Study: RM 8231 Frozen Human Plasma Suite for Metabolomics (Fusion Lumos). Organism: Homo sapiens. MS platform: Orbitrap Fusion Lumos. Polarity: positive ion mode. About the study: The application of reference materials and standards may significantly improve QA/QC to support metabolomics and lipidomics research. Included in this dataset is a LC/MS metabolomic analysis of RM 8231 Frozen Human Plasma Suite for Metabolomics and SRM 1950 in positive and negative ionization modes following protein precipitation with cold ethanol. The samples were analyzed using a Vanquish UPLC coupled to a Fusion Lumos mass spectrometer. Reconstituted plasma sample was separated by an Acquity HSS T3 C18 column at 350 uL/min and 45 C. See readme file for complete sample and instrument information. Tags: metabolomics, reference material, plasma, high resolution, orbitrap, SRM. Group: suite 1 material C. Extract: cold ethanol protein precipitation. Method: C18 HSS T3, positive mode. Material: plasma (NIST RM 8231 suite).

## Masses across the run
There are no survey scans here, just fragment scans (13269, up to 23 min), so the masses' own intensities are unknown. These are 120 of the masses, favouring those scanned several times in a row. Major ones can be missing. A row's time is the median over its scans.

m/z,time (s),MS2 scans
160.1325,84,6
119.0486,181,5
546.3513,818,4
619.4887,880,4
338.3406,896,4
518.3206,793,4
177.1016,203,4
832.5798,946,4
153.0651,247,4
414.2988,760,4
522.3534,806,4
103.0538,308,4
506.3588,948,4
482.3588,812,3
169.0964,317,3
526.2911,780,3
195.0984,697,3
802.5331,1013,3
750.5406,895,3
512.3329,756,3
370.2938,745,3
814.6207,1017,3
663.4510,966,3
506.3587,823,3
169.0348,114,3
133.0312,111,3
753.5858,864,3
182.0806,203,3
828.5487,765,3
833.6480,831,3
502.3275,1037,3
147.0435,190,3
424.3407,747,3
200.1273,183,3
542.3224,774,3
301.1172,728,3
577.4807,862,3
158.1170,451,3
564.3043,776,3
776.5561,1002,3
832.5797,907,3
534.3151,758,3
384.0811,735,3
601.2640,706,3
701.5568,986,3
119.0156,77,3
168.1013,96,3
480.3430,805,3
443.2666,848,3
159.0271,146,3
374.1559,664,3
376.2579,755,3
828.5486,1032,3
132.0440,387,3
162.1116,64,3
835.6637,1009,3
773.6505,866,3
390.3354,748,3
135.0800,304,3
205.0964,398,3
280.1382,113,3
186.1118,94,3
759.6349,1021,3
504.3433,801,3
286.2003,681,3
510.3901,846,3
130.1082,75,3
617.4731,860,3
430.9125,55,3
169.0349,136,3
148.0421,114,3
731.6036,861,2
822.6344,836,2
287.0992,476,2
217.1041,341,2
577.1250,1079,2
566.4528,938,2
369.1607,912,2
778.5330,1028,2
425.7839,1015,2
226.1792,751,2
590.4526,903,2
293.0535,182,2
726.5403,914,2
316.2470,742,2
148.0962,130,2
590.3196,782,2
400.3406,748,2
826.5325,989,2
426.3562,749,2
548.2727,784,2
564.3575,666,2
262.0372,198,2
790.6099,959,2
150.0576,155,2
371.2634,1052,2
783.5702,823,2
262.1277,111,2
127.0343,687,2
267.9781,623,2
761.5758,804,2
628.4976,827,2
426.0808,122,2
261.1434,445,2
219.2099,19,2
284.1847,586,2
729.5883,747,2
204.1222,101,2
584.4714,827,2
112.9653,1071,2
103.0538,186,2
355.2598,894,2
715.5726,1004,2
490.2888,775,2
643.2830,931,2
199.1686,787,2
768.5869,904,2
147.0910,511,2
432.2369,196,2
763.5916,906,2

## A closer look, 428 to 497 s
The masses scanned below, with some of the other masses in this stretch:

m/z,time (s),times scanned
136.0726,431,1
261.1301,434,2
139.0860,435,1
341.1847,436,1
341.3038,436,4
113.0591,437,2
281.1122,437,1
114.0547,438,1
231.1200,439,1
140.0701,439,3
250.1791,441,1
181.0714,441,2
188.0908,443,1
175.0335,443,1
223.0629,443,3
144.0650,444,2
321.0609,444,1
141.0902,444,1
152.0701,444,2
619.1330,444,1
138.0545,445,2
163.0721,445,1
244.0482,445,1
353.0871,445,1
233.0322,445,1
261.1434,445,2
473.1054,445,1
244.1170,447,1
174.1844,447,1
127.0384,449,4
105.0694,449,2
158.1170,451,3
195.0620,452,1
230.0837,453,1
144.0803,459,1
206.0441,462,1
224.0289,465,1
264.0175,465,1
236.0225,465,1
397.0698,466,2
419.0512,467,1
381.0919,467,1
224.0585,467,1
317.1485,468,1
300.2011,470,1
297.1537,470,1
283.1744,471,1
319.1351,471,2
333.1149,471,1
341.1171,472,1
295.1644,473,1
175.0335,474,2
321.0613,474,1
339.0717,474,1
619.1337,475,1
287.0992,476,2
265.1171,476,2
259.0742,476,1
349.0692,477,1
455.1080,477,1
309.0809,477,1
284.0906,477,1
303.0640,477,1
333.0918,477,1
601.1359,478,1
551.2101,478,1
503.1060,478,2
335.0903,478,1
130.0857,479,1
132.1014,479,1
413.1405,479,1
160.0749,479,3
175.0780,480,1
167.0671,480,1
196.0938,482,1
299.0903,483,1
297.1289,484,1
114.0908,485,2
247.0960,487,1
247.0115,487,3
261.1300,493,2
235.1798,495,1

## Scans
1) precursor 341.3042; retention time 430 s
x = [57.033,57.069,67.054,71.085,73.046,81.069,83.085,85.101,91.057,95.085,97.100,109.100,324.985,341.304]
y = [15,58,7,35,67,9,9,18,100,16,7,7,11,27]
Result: Ion formula C21H41O3+; adduct and structure open. Much of the strong signal is not assigned to this ion.

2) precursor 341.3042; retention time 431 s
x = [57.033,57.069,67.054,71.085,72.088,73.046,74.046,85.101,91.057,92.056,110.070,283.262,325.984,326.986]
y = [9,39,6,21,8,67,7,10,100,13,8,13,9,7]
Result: Ion formula C21H41O3+; adduct and structure open. A better scan would help confirm this. Much of the strong signal is not assigned to this ion.

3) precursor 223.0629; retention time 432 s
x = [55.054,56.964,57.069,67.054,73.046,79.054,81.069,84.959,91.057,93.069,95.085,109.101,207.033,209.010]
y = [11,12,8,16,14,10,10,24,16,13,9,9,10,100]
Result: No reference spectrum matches. Formula: undetermined. Fragments with one fitting formula: 95.085 C7H11+, 93.069 C7H9+, 81.069 C6H9+, 79.054 C6H7+, 67.054 C5H7+, 57.069 C4H9+, 55.054 C4H7+.

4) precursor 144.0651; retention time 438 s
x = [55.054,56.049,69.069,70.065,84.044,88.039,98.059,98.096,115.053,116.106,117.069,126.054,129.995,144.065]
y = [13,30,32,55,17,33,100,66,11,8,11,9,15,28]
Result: Ion formula C6H10NO3+; adduct and structure open.
Annotated peaks: 55.054 = C4H7+ (C2H3NO3 lost) | 56.049 = C3H6N+ (C3H4O3 lost) | 69.069 = C5H9+ (CHNO3 lost) | 70.065 = C4H8N+ (C2H2O3 lost) | 84.044 = C4H6NO+ (C2H4O2 lost) | 88.039 = C3H6NO2+ (C3H4O lost) | 98.059 = C5H8NO+ (CH2O2 lost) | 126.054 = C6H8NO2+ (H2O lost) | 144.065 = precursor

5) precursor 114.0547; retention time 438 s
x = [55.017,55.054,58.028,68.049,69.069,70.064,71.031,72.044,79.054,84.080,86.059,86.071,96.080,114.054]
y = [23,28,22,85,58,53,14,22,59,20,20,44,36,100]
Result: Ion formula C5H8NO2+; adduct and structure open. May be an in-source fragment.
Annotated peaks: 55.017 = C3H3O+ (C2H5NO lost) | 55.054 = C4H7+ (CHNO2 lost) | 58.028 = C2H4NO+ (C3H4O lost) | 68.049 = C4H6N+ (CH2O2 lost) | 70.064 = C4H8N+ (CO2 lost) | 72.044 = C3H6NO+ (C2H2O lost) | 86.059 = C4H8NO+ (CO lost) | 114.054 = precursor

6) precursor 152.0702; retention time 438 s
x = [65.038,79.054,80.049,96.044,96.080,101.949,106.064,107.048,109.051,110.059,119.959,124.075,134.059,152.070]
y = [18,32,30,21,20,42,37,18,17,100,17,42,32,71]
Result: Ion formula C8H10NO2+; adduct and structure open.
Annotated peaks: 65.038 = C5H5+ (C3H5NO2 lost) | 79.054 = C6H7+ (C2H3NO2 lost) | 80.049 = C5H6N+ (C3H4O2 lost) | 96.044 = C5H6NO+ (C3H4O lost) | 96.080 = C6H10N+ (C2O2 lost) | 106.064 = C7H8N+ (CH2O2 lost) | 107.048 = C7H7O+ (CH3NO lost) | 109.051 = C6H7NO+• | 110.059 = C6H8NO+ (C2H2O lost) | 124.075 = C7H10NO+ (CO lost) | 134.059 = C8H8NO+ (H2O lost) | 152.070 = precursor

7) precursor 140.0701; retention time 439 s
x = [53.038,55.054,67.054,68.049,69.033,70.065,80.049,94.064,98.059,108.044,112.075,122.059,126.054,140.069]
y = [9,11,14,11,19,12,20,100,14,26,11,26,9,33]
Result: Ion formula C7H10NO2+; adduct and structure open.
Annotated peaks: 53.038 = C4H5+ (C3H5NO2 lost) | 55.054 = C4H7+ (C3H3NO2 lost) | 67.054 = C5H7+ (C2H3NO2 lost) | 68.049 = C4H6N+ (C3H4O2 lost) | 69.033 = C4H5O+ (C3H5NO lost) | 70.065 = C4H8N+ (C3H2O2 lost) | 80.049 = C5H6N+ (C2H4O2 lost) | 94.064 = C6H8N+ (CH2O2 lost) | 98.059 = C5H8NO+ (C2H2O lost) | 108.044 = C6H6NO+ (CH4O lost) | 112.075 = C6H10NO+ (CO lost) | 122.059 = C7H8NO+ (H2O lost) | 126.054 = C6H8NO2+ (CH2 lost) | 140.069 = precursor

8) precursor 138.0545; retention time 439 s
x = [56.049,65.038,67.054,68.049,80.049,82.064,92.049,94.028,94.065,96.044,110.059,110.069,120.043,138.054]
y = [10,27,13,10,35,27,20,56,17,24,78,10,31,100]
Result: Ion formula C7H8NO2+; adduct and structure open.
Annotated peaks: 56.049 = C3H6N+ (C4H2O2 lost) | 65.038 = C5H5+ (C2H3NO2 lost) | 67.054 = C5H7+ (C2HNO2 lost) | 68.049 = C4H6N+ (C3H2O2 lost) | 80.049 = C5H6N+ (C2H2O2 lost) | 82.064 = C5H8N+ (C2O2 lost) | 92.049 = C6H6N+ (CH2O2 lost) | 94.028 = C5H4NO+ (C2H4O lost) | 94.065 = C6H8N+ (CO2 lost) | 96.044 = C5H6NO+ (C2H2O lost) | 110.059 = C6H8NO+ (CO lost) | 120.043 = C7H6NO+ (H2O lost) | 138.054 = precursor

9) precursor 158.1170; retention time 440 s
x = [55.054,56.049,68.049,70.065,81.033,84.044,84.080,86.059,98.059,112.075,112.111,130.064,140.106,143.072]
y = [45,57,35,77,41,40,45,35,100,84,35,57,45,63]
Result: Ion formula C8H16NO2+; adduct and structure open.
Annotated peaks: 55.054 = C4H7+ | 56.049 = C3H6N+ | 68.049 = C4H6N+ (C4H10O2 lost) | 70.065 = C4H8N+ (C4H8O2 lost) | 81.033 = C5H5O+ | 84.044 = C4H6NO+ (C4H10O lost) | 84.080 = C5H10N+ (C3H6O2 lost) | 86.059 = C4H8NO+ (C4H8O lost) | 98.059 = C5H8NO+ (C3H8O lost) | 112.075 = C6H10NO+ (C2H6O lost) | 112.111 = C7H14N+ (CH2O2 lost) | 140.106 = C8H14NO+ (H2O lost)

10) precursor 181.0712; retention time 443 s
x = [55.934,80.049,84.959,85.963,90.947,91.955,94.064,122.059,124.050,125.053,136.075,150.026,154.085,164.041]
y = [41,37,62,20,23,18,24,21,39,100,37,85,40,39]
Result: Ion formula C7H9N4O2+; adduct and structure open. Much of the strong signal is not assigned to this ion.

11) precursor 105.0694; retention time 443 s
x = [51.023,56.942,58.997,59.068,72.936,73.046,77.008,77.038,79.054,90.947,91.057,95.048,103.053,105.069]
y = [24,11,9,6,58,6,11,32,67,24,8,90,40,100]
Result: Tentative composition C8H9+.

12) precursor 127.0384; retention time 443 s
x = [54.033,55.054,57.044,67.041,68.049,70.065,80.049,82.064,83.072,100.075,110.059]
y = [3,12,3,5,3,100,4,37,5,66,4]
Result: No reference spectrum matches. Formula: undetermined. Fragments with one fitting formula: 55.054 C4H7+.

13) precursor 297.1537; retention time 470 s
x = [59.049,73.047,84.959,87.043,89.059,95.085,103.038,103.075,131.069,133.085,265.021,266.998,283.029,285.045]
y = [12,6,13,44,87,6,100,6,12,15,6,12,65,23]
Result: Likely formula C12H24O8 ([M+H]+, ion C12H25O8+).
Annotated peaks: 59.049 = C3H7O+ | 87.043 = C4H7O2+ | 89.059 = C4H9O2+ | 95.085 = C7H11+ | 103.038 = C4H7O3+ | 103.075 = C5H11O2+ | 131.069 = C6H11O3+ | 133.085 = C6H13O3+

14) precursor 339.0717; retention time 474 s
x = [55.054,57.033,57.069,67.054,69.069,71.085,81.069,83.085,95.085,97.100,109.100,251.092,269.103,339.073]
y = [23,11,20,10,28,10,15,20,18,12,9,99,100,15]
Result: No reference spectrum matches. Formula: undetermined. Fragments with one fitting formula: 109.100 C8H13+, 97.100 C7H13+, 95.085 C7H11+, 83.085 C6H11+, 81.069 C6H9+, 71.085 C5H11+, 69.069 C5H9+, 67.054 C5H7+, 57.069 C4H9+, 57.033 C3H5O+, 55.054 C4H7+.

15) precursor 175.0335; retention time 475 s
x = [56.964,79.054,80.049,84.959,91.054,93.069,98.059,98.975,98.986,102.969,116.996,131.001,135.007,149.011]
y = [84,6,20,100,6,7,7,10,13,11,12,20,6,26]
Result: Reads as calcium adduct ion (CaC5H13NOS+).

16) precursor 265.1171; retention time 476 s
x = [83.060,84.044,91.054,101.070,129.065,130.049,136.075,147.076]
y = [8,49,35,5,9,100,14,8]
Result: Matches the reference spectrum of Phenylacetylglutamine. Formula C13H16N2O4, ion [M+H]+, structure NC(=O)CCC(NC(=O)Cc1ccccc1)C(=O)O. No standard was run, so an isomer is possible.
Annotated peaks: 83.060 = C4H7N2+ | 84.044 = C4H6NO+ | 91.054 = C7H7+ benzyl/tropylium | 101.070 = C4H9N2O+ | 129.065 = C5H9N2O2+ | 130.049 = C5H8NO3+ (piece *C(CCC(N)=O)C(=O)O) | 136.075 = C8H10NO+ (piece *NC(=O)Cc1ccccc1) | 147.076 = C5H11N2O3+ (piece *NC(CCC(N)=O)C(=O)O)

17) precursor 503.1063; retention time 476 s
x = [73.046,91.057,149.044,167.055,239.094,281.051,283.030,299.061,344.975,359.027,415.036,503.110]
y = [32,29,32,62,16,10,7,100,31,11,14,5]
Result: Reads as siloxane background ion.

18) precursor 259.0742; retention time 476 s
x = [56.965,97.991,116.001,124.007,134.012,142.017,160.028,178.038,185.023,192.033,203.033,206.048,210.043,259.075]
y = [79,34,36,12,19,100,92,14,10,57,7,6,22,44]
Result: Reads as calcium adduct ion (CaC12H15N2O2+).

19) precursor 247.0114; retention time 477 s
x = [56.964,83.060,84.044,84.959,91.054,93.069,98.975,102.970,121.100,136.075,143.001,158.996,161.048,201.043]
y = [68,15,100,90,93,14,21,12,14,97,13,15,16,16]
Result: Reads as inorganic or metal-containing ion. A better scan would help confirm this.

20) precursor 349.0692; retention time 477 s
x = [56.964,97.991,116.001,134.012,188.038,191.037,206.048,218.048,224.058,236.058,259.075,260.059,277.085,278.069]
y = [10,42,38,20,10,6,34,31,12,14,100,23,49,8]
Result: Reads as calcium adduct ion (CaC14H17N2O6+).

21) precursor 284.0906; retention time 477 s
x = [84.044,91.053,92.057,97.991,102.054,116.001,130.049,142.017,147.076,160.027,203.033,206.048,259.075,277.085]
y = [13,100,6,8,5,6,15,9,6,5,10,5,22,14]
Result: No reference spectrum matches. Candidate ion formulas, none certain: C16H14NO4+ 0.73. Top candidate: [M+H]+ of C16H13NO4. Under C16H14NO4+: peaks explained: 203.033 C11H7O4+, 130.049 C5H8NO3+, 102.054 C4H8NO2+, 91.053 C7H7+, 84.044 C4H6NO+.

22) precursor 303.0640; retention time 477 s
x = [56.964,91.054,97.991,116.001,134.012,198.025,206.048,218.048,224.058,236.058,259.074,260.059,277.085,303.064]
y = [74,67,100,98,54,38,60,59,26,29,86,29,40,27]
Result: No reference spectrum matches. Formula: undetermined. Losses from the precursor: HNCO to 260.059, CO2 to 259.074. Fragments with one fitting formula: 91.054 C7H7+. Often a marker: 91.054 (benzyl or tropylium); isomers are possible.

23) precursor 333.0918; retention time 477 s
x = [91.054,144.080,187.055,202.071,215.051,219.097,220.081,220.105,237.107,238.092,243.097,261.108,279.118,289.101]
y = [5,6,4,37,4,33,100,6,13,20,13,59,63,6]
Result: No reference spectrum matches. Formula: undetermined. Fragments with one fitting formula: 91.054 C7H7+.

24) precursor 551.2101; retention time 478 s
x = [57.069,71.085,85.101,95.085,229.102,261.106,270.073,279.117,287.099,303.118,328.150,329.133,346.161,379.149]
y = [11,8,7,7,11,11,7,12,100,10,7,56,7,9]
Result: Appears at about the same time as scan 16, and together they fit one molecule, C13H16N2O4, as [M+H]+ there and [2M+Na]+ here. So this ion is probably C26H32N4NaO8+.
Annotated peaks: 57.069 = C4H9+ | 71.085 = C5H11+ | 85.101 = C6H13+ | 95.085 = C7H11+ | 229.102 = C6H17N2O7+ | 261.106 = C10H17N2O6+ | 279.117 = C10H19N2O7+ | 303.118 = C15H20NaO5+ | 328.150 = C17H23NNaO4+ | 329.133 = C17H22NaO5+ | 346.161 = C17H25NNaO5+ | 379.149 = C21H24NaO5+

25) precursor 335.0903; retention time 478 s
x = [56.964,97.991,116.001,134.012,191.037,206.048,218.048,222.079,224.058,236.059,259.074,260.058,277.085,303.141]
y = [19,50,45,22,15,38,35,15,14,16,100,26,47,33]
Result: Reads as calcium adduct ion (CaC14H19N2O5+).

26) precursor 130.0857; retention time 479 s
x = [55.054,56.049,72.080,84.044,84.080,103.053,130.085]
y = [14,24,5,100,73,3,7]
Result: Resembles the [M+H]+ spectrum of Glutamic acid gamma methyl ester (COC(=O)CCC(N)C(=O)O, m/z 162.0761); the precursor differs by -O2. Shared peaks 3, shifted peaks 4. Ion C6H12NO2+, neutral C6H11NO2. Treat the relationship as a lead only.
Annotated peaks: 56.049 = C3H6N+ (C3H6O2 lost) | 84.044 = C4H6NO+ (C2H6O lost) | 84.080 = C5H10N+ (CH2O2 lost) | 130.085 = precursor

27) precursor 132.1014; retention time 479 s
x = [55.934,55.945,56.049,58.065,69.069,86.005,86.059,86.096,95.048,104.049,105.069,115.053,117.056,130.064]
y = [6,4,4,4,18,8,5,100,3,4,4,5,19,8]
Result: Tentatively Isoleucine, CCC(C)C(N)C(=O)O or a related isomer (C6H13NO2, [M+H]+). Likely class: Carboxylic acids and derivatives.
Annotated peaks: 58.065 = C3H8N+ (C3H6O2 lost) | 69.069 = C5H9+ (CH5NO2 lost) | 86.059 = C4H8NO+ (C2H6O lost) | 86.096 = C5H12N+ (CH2O2 lost)

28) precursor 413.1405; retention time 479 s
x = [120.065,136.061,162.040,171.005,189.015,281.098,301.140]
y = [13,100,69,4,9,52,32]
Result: Likely N6-Threonylcarbamoyladenosine, CC(O)C(NC(=O)Nc1ncnc2c1ncn2C1OC(CO)C(O)C1O)C(=O)O (C15H20N6O8, [M+H]+). Likely class: Purine nucleosides.
Ranked candidates for C15H20N6O8 [M+H]+: N6-Threonylcarbamoyladenosine, CC(O)C(NC(=O)Nc1ncnc2c1ncn2C1OC(CO)C(O)C1O)C(=O)O, p=0.75 | other, p=0.25
Annotated peaks: 120.065 = C4H10NO3+ (piece *NC(C(=O)O)C(C)O) | 136.061 = C5H6N5+ protonated adenine | 162.040 = C6H4N5O+ | 281.098 = C12H15N3O5+•

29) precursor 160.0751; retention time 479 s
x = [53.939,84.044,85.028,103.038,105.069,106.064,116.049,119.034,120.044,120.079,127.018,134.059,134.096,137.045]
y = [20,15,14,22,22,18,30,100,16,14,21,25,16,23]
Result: Tentative composition C10H10NO+. Much of the strong signal is not assigned to this ion.

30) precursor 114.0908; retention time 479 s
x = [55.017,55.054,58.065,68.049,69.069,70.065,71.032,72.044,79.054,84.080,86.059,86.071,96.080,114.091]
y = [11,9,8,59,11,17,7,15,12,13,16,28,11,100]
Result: Likely formula C6H11NO ([M+H]+, ion C6H12NO+).
Ranked candidates for C6H11NO [M+H]+: Caprolactam, OC1=NCCCCC1, p=0.33 | 2-imino-4-methylpentanal, CC(C)CC(=N)C=O, p=0.05 | 2-iminohexanal, CCCCC(=N)C=O, p=0.05 | other, p=0.57
Annotated peaks: 55.017 = C3H3O+ (C3H9N lost) | 55.054 = C4H7+ (C2H5NO lost) | 58.065 = C3H8N+ (C3H4O lost) | 68.049 = C4H6N+ (C2H6O lost) | 69.069 = C5H9+ (CH3NO lost) | 70.065 = C4H8N+ (C2H4O lost) | 72.044 = C3H6NO+ (C3H6 lost) | 79.054 = C6H7+ (H2O + NH3 lost) | 84.080 = C5H10N+ (CH2O lost) | 86.059 = C4H8NO+ (C2H4 lost) | 96.080 = C6H10N+ (H2O lost) | 114.091 = precursor

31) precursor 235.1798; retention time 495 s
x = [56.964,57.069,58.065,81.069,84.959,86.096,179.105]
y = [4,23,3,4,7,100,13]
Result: Likely formula C14H22N2O ([M+H]+, ion C14H23N2O+).
Annotated peaks: 57.069 = C4H9+ | 81.069 = C6H9+ | 86.096 = C5H12N+

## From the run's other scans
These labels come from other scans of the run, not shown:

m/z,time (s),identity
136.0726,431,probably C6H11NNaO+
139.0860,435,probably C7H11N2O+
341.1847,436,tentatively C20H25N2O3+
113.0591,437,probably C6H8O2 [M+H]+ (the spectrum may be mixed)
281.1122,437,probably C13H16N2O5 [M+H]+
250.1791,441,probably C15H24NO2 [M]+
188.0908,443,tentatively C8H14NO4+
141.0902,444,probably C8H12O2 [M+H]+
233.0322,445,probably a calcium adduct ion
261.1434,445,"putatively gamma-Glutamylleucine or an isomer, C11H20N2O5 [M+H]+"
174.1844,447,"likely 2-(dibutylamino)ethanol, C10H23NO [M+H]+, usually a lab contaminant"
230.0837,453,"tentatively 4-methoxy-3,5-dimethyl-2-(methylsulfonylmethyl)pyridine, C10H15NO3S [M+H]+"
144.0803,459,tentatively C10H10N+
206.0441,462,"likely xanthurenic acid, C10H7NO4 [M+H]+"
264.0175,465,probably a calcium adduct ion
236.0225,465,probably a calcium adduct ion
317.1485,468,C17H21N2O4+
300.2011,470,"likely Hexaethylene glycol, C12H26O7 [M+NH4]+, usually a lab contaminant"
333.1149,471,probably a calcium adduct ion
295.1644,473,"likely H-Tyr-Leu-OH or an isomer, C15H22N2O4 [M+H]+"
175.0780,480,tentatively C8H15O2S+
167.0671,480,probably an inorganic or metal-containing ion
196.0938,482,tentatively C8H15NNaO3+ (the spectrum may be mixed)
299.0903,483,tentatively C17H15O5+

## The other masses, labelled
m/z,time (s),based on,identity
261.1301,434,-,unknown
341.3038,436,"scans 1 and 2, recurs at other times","probably C21H41O3+ (the spectrum may be mixed) (perhaps background, or a peak's tail)"
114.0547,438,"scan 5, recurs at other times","C5H8NO2+ (perhaps background, or a peak's tail)"
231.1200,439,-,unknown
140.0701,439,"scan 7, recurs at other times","C7H10NO2+ (perhaps background, or a peak's tail)"
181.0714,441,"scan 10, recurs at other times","probably C7H9N4O2+ (the spectrum may be mixed) (perhaps background, or a peak's tail)"
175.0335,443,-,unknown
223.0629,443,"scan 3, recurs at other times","unknown (perhaps background, or a peak's tail)"
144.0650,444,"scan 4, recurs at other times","C6H10NO3+ (perhaps background, or a peak's tail)"
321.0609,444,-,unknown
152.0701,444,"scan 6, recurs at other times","C8H10NO2+ (perhaps background, or a peak's tail)"
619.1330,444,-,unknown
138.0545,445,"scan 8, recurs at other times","C7H8NO2+ (perhaps background, or a peak's tail)"
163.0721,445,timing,probably [M+Na]+ of the molecule that gives 141.0902 (C8H12O2)
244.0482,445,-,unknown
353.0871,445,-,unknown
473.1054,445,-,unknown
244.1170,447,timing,probably [M+H-NH3]+ of the molecule that gives 261.1434 (putatively gamma-Glutamylleucine or an isomer)
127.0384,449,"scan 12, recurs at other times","unknown (perhaps background, or a peak's tail)"
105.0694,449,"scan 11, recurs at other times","tentatively C8H9+ (perhaps background, or a peak's tail)"
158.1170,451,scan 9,C8H16NO2+
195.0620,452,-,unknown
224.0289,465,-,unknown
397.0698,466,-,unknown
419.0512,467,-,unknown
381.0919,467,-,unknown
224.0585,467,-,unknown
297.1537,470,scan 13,probably C12H24O8 [M+H]+
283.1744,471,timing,"probably [M+H]+ of the molecule that gives 300.2011 (likely Hexaethylene glycol), usually a lab contaminant"
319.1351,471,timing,probably [M+Na]+ of the molecule that gives 297.1537 (C12H24O8)
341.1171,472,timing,probably [M+2Na-H]+ of the molecule that gives 297.1537 (C12H24O8)
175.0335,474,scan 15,probably a calcium adduct ion
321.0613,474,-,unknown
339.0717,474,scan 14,unknown
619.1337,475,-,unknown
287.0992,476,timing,probably [M+Na]+ of the molecule that gives 265.1171 (putatively Phenylacetylglutamine)
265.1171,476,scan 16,"putatively Phenylacetylglutamine, C13H16N2O4 [M+H]+"
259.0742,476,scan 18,probably a calcium adduct ion
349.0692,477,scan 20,probably a calcium adduct ion
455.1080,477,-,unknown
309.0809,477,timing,probably [M+2Na-H]+ of the molecule that gives 265.1171 (putatively Phenylacetylglutamine)
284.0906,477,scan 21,unknown
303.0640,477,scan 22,unknown
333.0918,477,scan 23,unknown
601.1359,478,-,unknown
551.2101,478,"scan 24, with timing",probably [2M+Na]+ of the molecule that gives 265.1171 (putatively Phenylacetylglutamine)
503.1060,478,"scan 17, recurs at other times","probably a siloxane background ion (perhaps background, or a peak's tail)"
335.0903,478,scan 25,probably a calcium adduct ion
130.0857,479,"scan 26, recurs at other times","probably C6H11NO2 [M+H]+ (perhaps background, or a peak's tail)"
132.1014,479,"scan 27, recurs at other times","tentatively Isoleucine or an isomer, C6H13NO2 [M+H]+ (perhaps background, or a peak's tail)"
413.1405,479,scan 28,"likely N6-Threonylcarbamoyladenosine, C15H20N6O8 [M+H]+"
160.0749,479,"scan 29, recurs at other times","tentatively C10H10NO+ (the spectrum may be mixed) (perhaps background, or a peak's tail)"
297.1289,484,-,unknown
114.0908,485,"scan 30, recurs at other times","probably C6H11NO [M+H]+ (perhaps background, or a peak's tail)"
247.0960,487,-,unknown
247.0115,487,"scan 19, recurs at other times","probably an inorganic or metal-containing ion (perhaps background, or a peak's tail)"
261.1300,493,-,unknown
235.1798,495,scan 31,probably C14H22N2O [M+H]+

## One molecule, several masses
- At 444 s, 2 masses probably come from one molecule, C8H12O2: 141.0902 [M+H]+ and 163.0721 [M+Na]+.
- At 445 s, 2 masses probably come from one molecule, putatively gamma-Glutamylleucine or an isomer (C11H20N2O5): 261.1434 [M+H]+ and 244.1170 [M+H-NH3]+.
- At 470 s, 2 masses probably come from one molecule, likely Hexaethylene glycol (C12H26O7), usually a lab contaminant: 300.2011 [M+NH4]+ and 283.1744 [M+H]+.
- At 470 s, 3 masses probably come from one molecule, C12H24O8: 297.1537 [M+H]+, 319.1351 [M+Na]+ and 341.1171 [M+2Na-H]+.
- At 476 s, 4 masses probably come from one molecule, putatively Phenylacetylglutamine (C13H16N2O4): 265.1171 [M+H]+, 287.0992 [M+Na]+, 309.0809 [M+2Na-H]+ and 551.2101 [2M+Na]+.